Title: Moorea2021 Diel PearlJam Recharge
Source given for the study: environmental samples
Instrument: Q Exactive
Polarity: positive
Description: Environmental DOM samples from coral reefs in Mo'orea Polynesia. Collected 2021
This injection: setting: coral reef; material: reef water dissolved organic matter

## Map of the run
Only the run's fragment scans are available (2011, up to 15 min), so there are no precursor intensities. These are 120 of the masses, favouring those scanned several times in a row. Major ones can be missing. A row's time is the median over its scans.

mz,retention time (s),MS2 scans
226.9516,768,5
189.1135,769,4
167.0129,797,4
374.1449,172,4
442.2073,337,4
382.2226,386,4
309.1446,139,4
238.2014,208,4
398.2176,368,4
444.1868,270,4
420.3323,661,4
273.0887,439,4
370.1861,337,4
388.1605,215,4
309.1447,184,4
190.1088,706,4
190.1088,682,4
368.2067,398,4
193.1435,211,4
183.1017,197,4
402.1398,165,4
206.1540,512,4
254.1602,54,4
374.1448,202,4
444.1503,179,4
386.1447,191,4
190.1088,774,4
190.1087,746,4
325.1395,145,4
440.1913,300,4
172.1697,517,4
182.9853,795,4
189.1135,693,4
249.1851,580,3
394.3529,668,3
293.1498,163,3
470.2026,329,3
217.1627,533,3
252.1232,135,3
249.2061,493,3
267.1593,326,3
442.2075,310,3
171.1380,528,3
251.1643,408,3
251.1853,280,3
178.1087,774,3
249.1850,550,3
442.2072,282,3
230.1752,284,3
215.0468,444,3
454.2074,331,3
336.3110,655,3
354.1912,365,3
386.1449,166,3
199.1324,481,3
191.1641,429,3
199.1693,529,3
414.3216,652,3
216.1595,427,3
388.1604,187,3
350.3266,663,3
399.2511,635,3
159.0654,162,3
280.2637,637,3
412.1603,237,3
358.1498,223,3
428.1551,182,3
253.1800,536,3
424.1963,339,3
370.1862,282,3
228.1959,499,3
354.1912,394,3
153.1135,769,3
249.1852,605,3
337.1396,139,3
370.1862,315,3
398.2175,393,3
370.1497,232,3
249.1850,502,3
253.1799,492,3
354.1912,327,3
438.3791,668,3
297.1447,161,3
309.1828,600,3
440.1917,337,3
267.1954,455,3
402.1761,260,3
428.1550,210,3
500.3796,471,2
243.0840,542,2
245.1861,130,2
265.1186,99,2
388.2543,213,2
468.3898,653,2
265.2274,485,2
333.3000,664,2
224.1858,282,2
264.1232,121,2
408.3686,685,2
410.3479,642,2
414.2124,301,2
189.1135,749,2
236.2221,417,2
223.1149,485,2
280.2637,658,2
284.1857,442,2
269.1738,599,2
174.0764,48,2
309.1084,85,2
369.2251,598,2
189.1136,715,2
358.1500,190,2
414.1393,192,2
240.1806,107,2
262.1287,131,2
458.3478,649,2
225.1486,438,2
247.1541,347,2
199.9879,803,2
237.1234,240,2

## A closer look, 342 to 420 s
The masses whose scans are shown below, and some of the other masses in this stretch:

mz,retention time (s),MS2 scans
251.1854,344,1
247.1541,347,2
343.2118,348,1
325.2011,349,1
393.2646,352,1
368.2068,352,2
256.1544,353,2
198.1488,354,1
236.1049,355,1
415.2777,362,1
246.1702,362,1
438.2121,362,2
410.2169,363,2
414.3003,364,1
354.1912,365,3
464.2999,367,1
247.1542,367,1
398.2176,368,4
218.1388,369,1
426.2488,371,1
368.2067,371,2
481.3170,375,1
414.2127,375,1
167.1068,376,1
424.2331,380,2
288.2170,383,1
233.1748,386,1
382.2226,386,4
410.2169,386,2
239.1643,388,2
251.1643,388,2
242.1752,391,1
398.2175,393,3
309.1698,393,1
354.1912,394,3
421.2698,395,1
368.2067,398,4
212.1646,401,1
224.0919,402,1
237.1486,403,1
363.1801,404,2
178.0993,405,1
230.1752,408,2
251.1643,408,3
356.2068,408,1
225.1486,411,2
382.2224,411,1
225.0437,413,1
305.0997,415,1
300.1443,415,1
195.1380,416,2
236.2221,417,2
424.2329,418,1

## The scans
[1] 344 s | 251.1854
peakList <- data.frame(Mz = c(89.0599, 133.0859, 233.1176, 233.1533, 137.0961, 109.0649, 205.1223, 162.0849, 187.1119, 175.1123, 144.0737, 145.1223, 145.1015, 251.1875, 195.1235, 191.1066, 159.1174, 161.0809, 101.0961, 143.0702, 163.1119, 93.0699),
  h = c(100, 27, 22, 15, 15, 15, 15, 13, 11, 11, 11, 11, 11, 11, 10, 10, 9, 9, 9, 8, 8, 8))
Tentatively Tetraethyleneglycol monobutyl ether, CCCCOCCOCCOCCOCCO or a related isomer (C12H26O5, [M+H]+). Confidence 0.56. Likely class: Organooxygen compounds.
Ranked candidates for C12H26O5 [M+H]+:
- 0.40 Tetraethyleneglycol monobutyl ether, CCCCOCCOCCOCCOCCO
- 0.60 not listed
Assigned peaks:
- m/z 251.1875 C12H27O5+ precursor
- m/z 195.1235 C8H19O5+ (loss of C4H8)
- m/z 163.1119 C11H15O+
- m/z 145.1223 C8H17O2+ (loss of C4H10O3)
- m/z 137.0961 C9H13O+
- m/z 133.0859 C6H13O3+ (loss of C6H14O2)
- m/z 109.0649 C7H9O+
- m/z 101.0961 C6H13O+ (loss of C6H14O4)
- m/z 93.0699 C7H9+
- m/z 89.0599 C4H9O2+ (loss of C8H18O3)

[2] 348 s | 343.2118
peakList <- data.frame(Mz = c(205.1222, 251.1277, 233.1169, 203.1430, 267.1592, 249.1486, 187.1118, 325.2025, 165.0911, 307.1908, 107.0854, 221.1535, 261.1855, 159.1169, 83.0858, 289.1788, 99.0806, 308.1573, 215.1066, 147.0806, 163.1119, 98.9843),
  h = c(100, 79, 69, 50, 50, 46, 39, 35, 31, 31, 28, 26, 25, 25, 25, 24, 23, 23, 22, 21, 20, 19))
Best ion formula, uncertain: C18H31O6+. Confidence 0.81.
Assigned peaks:
- m/z 307.1908 C18H27O4+ (loss of 2 H2O)
- m/z 267.1592 C15H23O4+ (loss of C3H8O2)
- m/z 261.1855 C17H25O2+
- m/z 249.1486 C15H21O3+
- m/z 221.1535 C14H21O2+ (loss of C4H10O4)
- m/z 187.1118 C13H15O+
- m/z 165.0911 C10H13O2+ (loss of C8H18O4)
- m/z 163.1119 C11H15O+ (loss of C7H16O5)
- m/z 159.1169 C12H15+
- m/z 147.0806 C10H11O+
- m/z 107.0854 C8H11+
- m/z 99.0806 C6H11O+
- m/z 83.0858 C6H11+

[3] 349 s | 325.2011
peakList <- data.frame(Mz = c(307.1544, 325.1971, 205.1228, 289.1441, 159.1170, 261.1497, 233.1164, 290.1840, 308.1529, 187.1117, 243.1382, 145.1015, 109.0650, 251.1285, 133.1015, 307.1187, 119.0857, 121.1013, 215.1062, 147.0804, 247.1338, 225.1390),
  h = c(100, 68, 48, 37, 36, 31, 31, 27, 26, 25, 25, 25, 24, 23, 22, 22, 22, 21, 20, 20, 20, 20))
Probably not a sample metabolite as such: calcium adduct ion, CaC12H33N2O5+. Confidence 0.52.

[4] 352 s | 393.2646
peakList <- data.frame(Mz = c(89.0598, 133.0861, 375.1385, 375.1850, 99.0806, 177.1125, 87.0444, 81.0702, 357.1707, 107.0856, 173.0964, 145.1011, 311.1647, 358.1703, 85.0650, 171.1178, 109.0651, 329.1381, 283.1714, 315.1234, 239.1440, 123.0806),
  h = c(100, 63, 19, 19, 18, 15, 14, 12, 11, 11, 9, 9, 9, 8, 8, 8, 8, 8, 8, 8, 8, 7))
Best ion formula, uncertain: C23H37O5+. Confidence 0.70.
Assigned peaks:
- m/z 173.0964 C12H13O+
- m/z 171.1178 C13H15+
- m/z 145.1011 C11H13+
- m/z 123.0806 C8H11O+
- m/z 109.0651 C7H9O+
- m/z 107.0856 C8H11+
- m/z 99.0806 C6H11O+
- m/z 87.0444 C4H7O2+
- m/z 85.0650 C5H9O+
- m/z 81.0702 C6H9+

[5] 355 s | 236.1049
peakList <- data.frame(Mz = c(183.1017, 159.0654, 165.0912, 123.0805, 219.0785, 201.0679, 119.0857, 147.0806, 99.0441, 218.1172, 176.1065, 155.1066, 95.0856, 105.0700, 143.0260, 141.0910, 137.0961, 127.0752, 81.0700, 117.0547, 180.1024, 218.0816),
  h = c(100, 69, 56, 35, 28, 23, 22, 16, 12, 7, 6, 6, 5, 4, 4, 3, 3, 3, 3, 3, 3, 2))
The ion is C10H19ClNO3+. Confidence 0.97.
Assigned peaks:
- m/z 219.0785 C10H16ClO3+ (loss of NH3)
- m/z 201.0679 C10H14ClO2+ (loss of H2O + NH3)
- m/z 155.1066 C9H15O2+ (loss of CH4ClNO)
- m/z 123.0805 C8H11O+
- m/z 119.0857 C9H11+
- m/z 105.0700 C8H9+
- m/z 99.0441 C5H7O2+ (loss of C5H12ClNO)
- m/z 95.0856 C7H11+ (loss of C3H8ClNO3)

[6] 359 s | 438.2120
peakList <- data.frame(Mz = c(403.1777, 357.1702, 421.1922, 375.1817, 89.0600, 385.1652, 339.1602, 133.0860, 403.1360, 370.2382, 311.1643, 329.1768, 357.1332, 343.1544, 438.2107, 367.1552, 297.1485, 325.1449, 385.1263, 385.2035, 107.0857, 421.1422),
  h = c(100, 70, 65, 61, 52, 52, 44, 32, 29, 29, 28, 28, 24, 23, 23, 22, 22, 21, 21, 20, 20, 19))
Likely formula C22H28O8 ([M+NH4]+, ion C22H32NO8+). Confidence 0.91.
Assigned peaks:
- m/z 438.2107 C22H32NO8+ precursor
- m/z 385.1652 C22H25O6+ (loss of 2 H2O + NH3)
- m/z 375.1817 C21H27O6+ (loss of CH5NO2)
- m/z 367.1552 C22H23O5+
- m/z 357.1702 C21H25O5+
- m/z 357.1332 C20H21O6+
- m/z 343.1544 C20H23O5+
- m/z 339.1602 C21H23O4+
- m/z 311.1643 C20H23O3+
- m/z 297.1485 C19H21O3+
- m/z 133.0860 C6H13O3+
- m/z 107.0857 C8H11+
- m/z 89.0600 C4H9O2+

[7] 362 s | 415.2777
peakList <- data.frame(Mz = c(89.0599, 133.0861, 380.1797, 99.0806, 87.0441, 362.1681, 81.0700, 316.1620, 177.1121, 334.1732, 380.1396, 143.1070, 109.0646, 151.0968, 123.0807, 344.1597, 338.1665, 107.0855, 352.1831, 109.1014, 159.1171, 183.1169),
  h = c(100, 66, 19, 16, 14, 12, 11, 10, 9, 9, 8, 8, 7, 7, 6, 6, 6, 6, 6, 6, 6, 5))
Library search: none. No confident formula. Low-mass fragments fit 159.1171 C12H15+, 151.0968 C6H15O4+, 143.1070 C8H15O2+, 133.0861 C6H13O3+, 123.0807 C8H11O+, 109.1014 C8H13+, 109.0646 C7H9O+, 107.0855 C8H11+, 99.0806 C6H11O+, 89.0599 C4H9O2+, 87.0441 C4H7O2+, 81.0700 C6H9+. Often a marker: 133.0861 (polyethylene glycol unit), 89.0599 (polyethylene glycol unit); isomers are possible.

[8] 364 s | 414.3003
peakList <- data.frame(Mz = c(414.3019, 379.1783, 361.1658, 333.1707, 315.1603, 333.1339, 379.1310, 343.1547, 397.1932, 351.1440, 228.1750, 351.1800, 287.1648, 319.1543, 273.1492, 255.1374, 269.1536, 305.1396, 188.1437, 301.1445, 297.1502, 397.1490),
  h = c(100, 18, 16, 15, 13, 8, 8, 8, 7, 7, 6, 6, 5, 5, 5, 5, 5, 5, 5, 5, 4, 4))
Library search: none. No confident formula.

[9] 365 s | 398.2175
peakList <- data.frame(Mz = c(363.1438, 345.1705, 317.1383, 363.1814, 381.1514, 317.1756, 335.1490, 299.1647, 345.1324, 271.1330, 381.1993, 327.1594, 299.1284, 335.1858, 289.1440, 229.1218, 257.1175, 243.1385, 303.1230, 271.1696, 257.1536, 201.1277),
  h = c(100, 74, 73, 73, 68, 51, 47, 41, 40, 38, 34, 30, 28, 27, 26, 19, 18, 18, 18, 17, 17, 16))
Likely formula C20H28O7 ([M+NH4]+, ion C20H32NO7+). Confidence 0.96.
Assigned peaks:
- m/z 363.1814 C20H27O6+ (loss of H2O + NH3)
- m/z 345.1705 C20H25O5+ (loss of 2 H2O + NH3)
- m/z 335.1858 C19H27O5+ (loss of CH5NO2)
- m/z 335.1490 C18H23O6+
- m/z 327.1594 C20H23O4+
- m/z 317.1756 C19H25O4+
- m/z 317.1383 C18H21O5+
- m/z 303.1230 C17H19O5+
- m/z 299.1647 C19H23O3+
- m/z 299.1284 C18H19O4+
- m/z 289.1440 C17H21O4+
- m/z 271.1696 C18H23O2+
- m/z 271.1330 C17H19O3+
- m/z 257.1536 C17H21O2+
- m/z 201.1277 C14H17O+ (loss of C6H15NO6)

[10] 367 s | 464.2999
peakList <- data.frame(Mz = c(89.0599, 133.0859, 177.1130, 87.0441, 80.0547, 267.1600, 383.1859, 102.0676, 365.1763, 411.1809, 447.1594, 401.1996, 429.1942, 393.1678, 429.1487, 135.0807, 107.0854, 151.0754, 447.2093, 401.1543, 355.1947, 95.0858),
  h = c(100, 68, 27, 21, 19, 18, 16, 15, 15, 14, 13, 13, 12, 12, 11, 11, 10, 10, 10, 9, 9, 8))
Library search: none. Tentative formulas, best first: C26H42NO6+ 0.12. Low-mass fragments fit 151.0754 C9H11O2+, 135.0807 C9H11O+, 133.0859 C6H13O3+, 107.0854 C8H11+, 95.0858 C7H11+, 89.0599 C4H9O2+, 87.0441 C4H7O2+. Often a marker: 133.0859 (polyethylene glycol unit), 89.0599 (polyethylene glycol unit); isomers are possible.

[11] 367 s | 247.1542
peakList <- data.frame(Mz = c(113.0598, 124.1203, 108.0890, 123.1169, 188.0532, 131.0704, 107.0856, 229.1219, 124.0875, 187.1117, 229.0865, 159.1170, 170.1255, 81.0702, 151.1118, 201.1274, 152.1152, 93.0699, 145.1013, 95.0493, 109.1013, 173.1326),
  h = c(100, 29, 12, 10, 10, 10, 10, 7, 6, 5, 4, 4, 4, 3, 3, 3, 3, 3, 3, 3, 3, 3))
Likely formula C12H22O5 ([M+H]+, ion C12H23O5+). Confidence 0.80.
Assigned peaks:
- m/z 131.0704 C6H11O3+ (loss of C6H12O2)
- m/z 123.1169 C9H15+ (loss of C3H8O5)
- m/z 113.0598 C6H9O2+ (loss of C6H14O3)
- m/z 107.0856 C8H11+

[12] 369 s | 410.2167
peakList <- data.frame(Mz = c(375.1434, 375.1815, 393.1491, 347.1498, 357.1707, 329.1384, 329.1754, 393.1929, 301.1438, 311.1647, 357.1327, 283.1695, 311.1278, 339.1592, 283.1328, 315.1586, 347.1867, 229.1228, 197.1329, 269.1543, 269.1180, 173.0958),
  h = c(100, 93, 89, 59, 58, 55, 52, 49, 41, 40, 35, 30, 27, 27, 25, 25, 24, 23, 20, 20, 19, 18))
Likely formula C21H28O7 ([M+NH4]+, ion C21H32NO7+). Confidence 0.93.
Assigned peaks:
- m/z 375.1815 C21H27O6+ (loss of H2O + NH3)
- m/z 357.1707 C21H25O5+ (loss of 2 H2O + NH3)
- m/z 347.1867 C20H27O5+ (loss of CH5NO2)
- m/z 347.1498 C19H23O6+
- m/z 339.1592 C21H23O4+
- m/z 329.1754 C20H25O4+
- m/z 329.1384 C19H21O5+
- m/z 315.1586 C19H23O4+
- m/z 311.1647 C20H23O3+
- m/z 311.1278 C19H19O4+
- m/z 301.1438 C18H21O4+
- m/z 283.1695 C19H23O2+
- m/z 283.1328 C18H19O3+
- m/z 269.1543 C18H21O2+
- m/z 229.1228 C15H17O2+ (loss of C6H15NO5)
- m/z 197.1329 C15H17+
- m/z 173.0958 C12H13O+

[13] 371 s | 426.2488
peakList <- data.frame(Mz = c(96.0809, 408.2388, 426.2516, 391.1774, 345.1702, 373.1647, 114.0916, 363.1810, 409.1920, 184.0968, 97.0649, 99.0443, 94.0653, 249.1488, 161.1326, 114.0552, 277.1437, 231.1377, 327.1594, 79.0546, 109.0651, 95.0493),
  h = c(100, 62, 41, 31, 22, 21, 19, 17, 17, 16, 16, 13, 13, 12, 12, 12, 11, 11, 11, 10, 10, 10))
Best ion formula, uncertain: C22H36NO7+. A better scan would help confirm this. Confidence 0.74.
Assigned peaks:
- m/z 426.2516 C22H36NO7+ precursor
- m/z 408.2388 C22H34NO6+ (loss of H2O)
- m/z 363.1810 C20H27O6+
- m/z 345.1702 C20H25O5+
- m/z 327.1594 C20H23O4+
- m/z 277.1437 C16H21O4+ (loss of C6H15NO3)
- m/z 249.1488 C15H21O3+ (loss of C7H15NO4)
- m/z 231.1377 C15H19O2+ (loss of C7H17NO5)
- m/z 184.0968 C9H14NO3+
- m/z 161.1326 C12H17+
- m/z 114.0916 C6H12NO+
- m/z 114.0552 C5H8NO2+
- m/z 109.0651 C7H9O+
- m/z 99.0443 C5H7O2+
- m/z 97.0649 C6H9O+
- m/z 96.0809 C6H10N+
- m/z 95.0493 C6H7O+
- m/z 94.0653 C6H8N+
- m/z 79.0546 C6H7+

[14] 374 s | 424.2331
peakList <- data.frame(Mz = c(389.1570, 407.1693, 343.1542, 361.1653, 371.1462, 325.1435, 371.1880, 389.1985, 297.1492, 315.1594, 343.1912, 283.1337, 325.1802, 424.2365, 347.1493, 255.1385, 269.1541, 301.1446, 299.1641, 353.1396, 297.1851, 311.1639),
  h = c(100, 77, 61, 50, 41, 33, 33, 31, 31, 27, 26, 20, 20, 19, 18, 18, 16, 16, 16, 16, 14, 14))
Likely formula C22H30O7 ([M+NH4]+, ion C22H34NO7+). Confidence 0.90.
Assigned peaks:
- m/z 424.2365 C22H34NO7+ precursor
- m/z 361.1653 C20H25O6+
- m/z 347.1493 C19H23O6+
- m/z 343.1912 C21H27O4+
- m/z 343.1542 C20H23O5+
- m/z 325.1802 C21H25O3+
- m/z 325.1435 C20H21O4+
- m/z 315.1594 C19H23O4+
- m/z 311.1639 C20H23O3+
- m/z 299.1641 C19H23O3+
- m/z 297.1851 C20H25O2+
- m/z 297.1492 C19H21O3+

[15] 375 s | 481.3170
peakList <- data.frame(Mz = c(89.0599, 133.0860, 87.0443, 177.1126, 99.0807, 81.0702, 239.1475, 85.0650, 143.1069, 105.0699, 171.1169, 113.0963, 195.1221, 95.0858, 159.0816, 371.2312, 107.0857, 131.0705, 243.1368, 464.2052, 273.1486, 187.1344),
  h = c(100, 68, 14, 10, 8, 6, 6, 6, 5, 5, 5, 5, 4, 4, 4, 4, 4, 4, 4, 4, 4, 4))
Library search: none. Tentative formulas, best first: C27H45O7+ 0.30. Low-mass fragments fit 143.1069 C8H15O2+, 133.0860 C6H13O3+, 99.0807 C6H11O+, 89.0599 C4H9O2+, 87.0443 C4H7O2+, 85.0650 C5H9O+, 81.0702 C6H9+. Often a marker: 133.0860 (polyethylene glycol unit), 89.0599 (polyethylene glycol unit); isomers are possible.

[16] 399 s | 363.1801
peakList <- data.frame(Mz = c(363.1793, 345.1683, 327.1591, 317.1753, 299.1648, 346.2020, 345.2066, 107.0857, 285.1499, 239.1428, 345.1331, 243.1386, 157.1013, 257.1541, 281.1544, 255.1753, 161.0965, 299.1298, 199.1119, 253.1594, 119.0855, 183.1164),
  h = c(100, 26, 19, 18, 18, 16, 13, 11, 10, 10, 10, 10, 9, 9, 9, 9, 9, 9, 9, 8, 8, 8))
Likely formula C20H26O6 ([M+H]+, ion C20H27O6+). Confidence 0.84.
Assigned peaks:
- m/z 363.1793 C20H27O6+ precursor
- m/z 327.1591 C20H23O4+ (loss of 2 H2O)
- m/z 317.1753 C19H25O4+ (loss of CH2O2)
- m/z 299.1648 C19H23O3+ (loss of CH2O2 + H2O)
- m/z 281.1544 C19H21O2+
- m/z 257.1541 C17H21O2+ (loss of C3H6O4)
- m/z 255.1753 C18H23O+ (loss of C2H4O5)
- m/z 253.1594 C18H21O+ (loss of C2H6O5)
- m/z 243.1386 C16H19O2+ (loss of C4H8O4)
- m/z 239.1428 C17H19O+ (loss of C3H8O5)
- m/z 199.1119 C14H15O+ (loss of C6H12O5)
- m/z 183.1164 C14H15+ (loss of C6H12O6)
- m/z 161.0965 C11H13O+
- m/z 157.1013 C12H13+
- m/z 119.0855 C9H11+
- m/z 107.0857 C8H11+

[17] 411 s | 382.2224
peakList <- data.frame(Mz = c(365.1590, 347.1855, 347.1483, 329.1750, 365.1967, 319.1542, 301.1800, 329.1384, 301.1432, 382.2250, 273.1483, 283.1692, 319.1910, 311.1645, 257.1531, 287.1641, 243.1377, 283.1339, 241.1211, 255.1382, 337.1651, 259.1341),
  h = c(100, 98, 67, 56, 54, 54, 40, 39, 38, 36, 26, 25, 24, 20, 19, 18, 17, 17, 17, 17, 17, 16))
Likely formula C20H28O6 ([M+NH4]+, ion C20H32NO6+). Confidence 0.95.
Assigned peaks:
- m/z 382.2250 C20H32NO6+ precursor
- m/z 365.1967 C20H29O6+ (loss of NH3)
- m/z 347.1855 C20H27O5+ (loss of H2O + NH3)
- m/z 337.1651 C18H25O6+ (loss of C2H7N)
- m/z 329.1750 C20H25O4+ (loss of 2 H2O + NH3)
- m/z 319.1910 C19H27O4+ (loss of CH5NO2)
- m/z 319.1542 C18H23O5+
- m/z 311.1645 C20H23O3+
- m/z 301.1800 C19H25O3+
- m/z 301.1432 C18H21O4+
- m/z 287.1641 C18H23O3+
- m/z 283.1692 C19H23O2+
- m/z 283.1339 C18H19O3+
- m/z 273.1483 C17H21O3+
- m/z 257.1531 C17H21O2+
- m/z 255.1382 C17H19O2+

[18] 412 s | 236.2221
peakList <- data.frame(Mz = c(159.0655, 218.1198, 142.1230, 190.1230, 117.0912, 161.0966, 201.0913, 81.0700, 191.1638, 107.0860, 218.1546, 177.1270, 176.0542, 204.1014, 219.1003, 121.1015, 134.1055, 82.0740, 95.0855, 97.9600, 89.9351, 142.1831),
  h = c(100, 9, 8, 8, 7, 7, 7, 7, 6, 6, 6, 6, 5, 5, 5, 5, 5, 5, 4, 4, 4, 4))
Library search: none. No confident formula.

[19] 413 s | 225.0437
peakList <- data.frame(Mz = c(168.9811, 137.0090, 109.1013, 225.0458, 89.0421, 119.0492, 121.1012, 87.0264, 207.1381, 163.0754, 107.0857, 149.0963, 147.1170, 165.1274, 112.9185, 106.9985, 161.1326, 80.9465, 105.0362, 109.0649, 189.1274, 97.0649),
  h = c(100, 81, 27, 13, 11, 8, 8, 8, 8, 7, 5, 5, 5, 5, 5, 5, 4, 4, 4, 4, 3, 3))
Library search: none. No confident formula. Neutral losses: C4H8 to 168.9811.

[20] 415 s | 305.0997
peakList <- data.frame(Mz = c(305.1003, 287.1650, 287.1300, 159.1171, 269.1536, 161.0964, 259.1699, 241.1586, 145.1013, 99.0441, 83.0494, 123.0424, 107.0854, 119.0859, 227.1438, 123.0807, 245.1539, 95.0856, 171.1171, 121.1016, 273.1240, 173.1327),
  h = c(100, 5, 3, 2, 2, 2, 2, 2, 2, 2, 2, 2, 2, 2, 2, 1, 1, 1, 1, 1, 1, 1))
Likely formula C14H18O6 ([M+Na]+, ion C14H18NaO6+). Another ion of the same compound would help confirm this. Confidence 0.85.
Assigned peaks:
- m/z 305.1003 C14H18NaO6+ precursor
- m/z 161.0964 C11H13O+ (loss of C3H5NaO5)
- m/z 159.1171 C12H15+ (loss of C2H3NaO6)
- m/z 145.1013 C11H13+ (loss of C3H5NaO6)
- m/z 123.0807 C8H11O+ (loss of C6H7NaO5)
- m/z 123.0424 C5H8NaO2+ (loss of C9H10O4)
- m/z 121.1016 C9H13+ (loss of C5H5NaO6)
- m/z 119.0859 C9H11+ (loss of C5H7NaO6)
- m/z 107.0854 C8H11+ (loss of C6H7NaO6)
- m/z 99.0441 C5H7O2+
- m/z 95.0856 C7H11+
- m/z 83.0494 C5H7O+

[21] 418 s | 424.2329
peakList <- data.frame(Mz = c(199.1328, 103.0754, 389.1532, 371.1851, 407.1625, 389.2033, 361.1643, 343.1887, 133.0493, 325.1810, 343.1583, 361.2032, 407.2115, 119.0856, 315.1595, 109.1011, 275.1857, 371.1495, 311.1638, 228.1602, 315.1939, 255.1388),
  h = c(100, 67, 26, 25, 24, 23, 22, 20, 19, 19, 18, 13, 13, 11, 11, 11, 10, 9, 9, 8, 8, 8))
Likely formula C22H30O7 ([M+NH4]+, ion C22H34NO7+). Confidence 0.83.
Assigned peaks:
- m/z 371.1851 C22H27O5+ (loss of 2 H2O + NH3)
- m/z 361.1643 C20H25O6+
- m/z 325.1810 C21H25O3+
- m/z 315.1595 C19H23O4+
- m/z 311.1638 C20H23O3+
- m/z 275.1857 C14H27O5+ (loss of C8H7NO2)
- m/z 228.1602 C12H22NO3+ (loss of C10H12O4)
- m/z 199.1328 C11H19O3+
- m/z 133.0493 C5H9O4+
- m/z 119.0856 C9H11+
- m/z 109.1011 C8H13+
- m/z 103.0754 C5H11O2+

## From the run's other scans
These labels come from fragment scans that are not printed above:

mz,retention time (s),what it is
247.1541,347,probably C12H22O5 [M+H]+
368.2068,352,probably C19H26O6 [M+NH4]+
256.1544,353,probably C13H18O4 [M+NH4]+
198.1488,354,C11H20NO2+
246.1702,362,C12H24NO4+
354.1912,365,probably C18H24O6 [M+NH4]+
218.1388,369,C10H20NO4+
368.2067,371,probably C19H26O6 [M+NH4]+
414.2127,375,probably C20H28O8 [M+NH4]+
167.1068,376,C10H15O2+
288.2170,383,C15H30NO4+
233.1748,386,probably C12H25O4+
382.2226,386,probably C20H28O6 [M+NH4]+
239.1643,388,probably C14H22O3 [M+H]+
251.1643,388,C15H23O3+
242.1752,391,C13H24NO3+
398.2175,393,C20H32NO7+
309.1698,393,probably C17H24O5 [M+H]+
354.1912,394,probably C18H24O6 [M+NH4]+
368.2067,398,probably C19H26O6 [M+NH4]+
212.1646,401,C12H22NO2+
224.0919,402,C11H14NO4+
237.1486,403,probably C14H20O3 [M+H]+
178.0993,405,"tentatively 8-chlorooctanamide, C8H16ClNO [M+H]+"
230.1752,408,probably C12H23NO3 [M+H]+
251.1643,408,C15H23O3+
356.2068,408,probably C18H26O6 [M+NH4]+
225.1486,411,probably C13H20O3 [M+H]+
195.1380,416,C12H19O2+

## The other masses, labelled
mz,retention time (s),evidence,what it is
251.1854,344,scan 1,"tentatively Tetraethyleneglycol monobutyl ether or an isomer, C12H26O5 [M+H]+, usually a lab contaminant"
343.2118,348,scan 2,tentatively C18H31O6+
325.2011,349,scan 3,probably a calcium adduct ion
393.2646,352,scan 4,tentatively C23H37O5+
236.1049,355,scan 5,C10H19ClNO3+
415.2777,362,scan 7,not assigned
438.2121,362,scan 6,probably C22H28O8 [M+NH4]+
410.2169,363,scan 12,probably C21H28O7 [M+NH4]+
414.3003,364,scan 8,not assigned
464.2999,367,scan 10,not assigned
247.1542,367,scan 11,probably C12H22O5 [M+H]+
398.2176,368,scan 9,probably C20H28O7 [M+NH4]+
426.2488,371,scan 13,tentatively C22H36NO7+
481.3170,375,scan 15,not assigned
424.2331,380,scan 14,probably C22H30O7 [M+NH4]+
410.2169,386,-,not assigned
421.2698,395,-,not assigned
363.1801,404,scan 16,probably C20H26O6 [M+H]+
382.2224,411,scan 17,probably C20H28O6 [M+NH4]+
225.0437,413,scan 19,not assigned
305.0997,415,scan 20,probably C14H18O6 [M+Na]+
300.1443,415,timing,probably [M+NH4]+ of the molecule that gives 305.0997 (C14H18O6)
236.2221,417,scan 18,not assigned
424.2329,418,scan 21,probably C22H30O7 [M+NH4]+

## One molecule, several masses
- At 415 s, 2 masses probably come from one molecule, C14H18O6: 305.0997 [M+Na]+ and 300.1443 [M+NH4]+.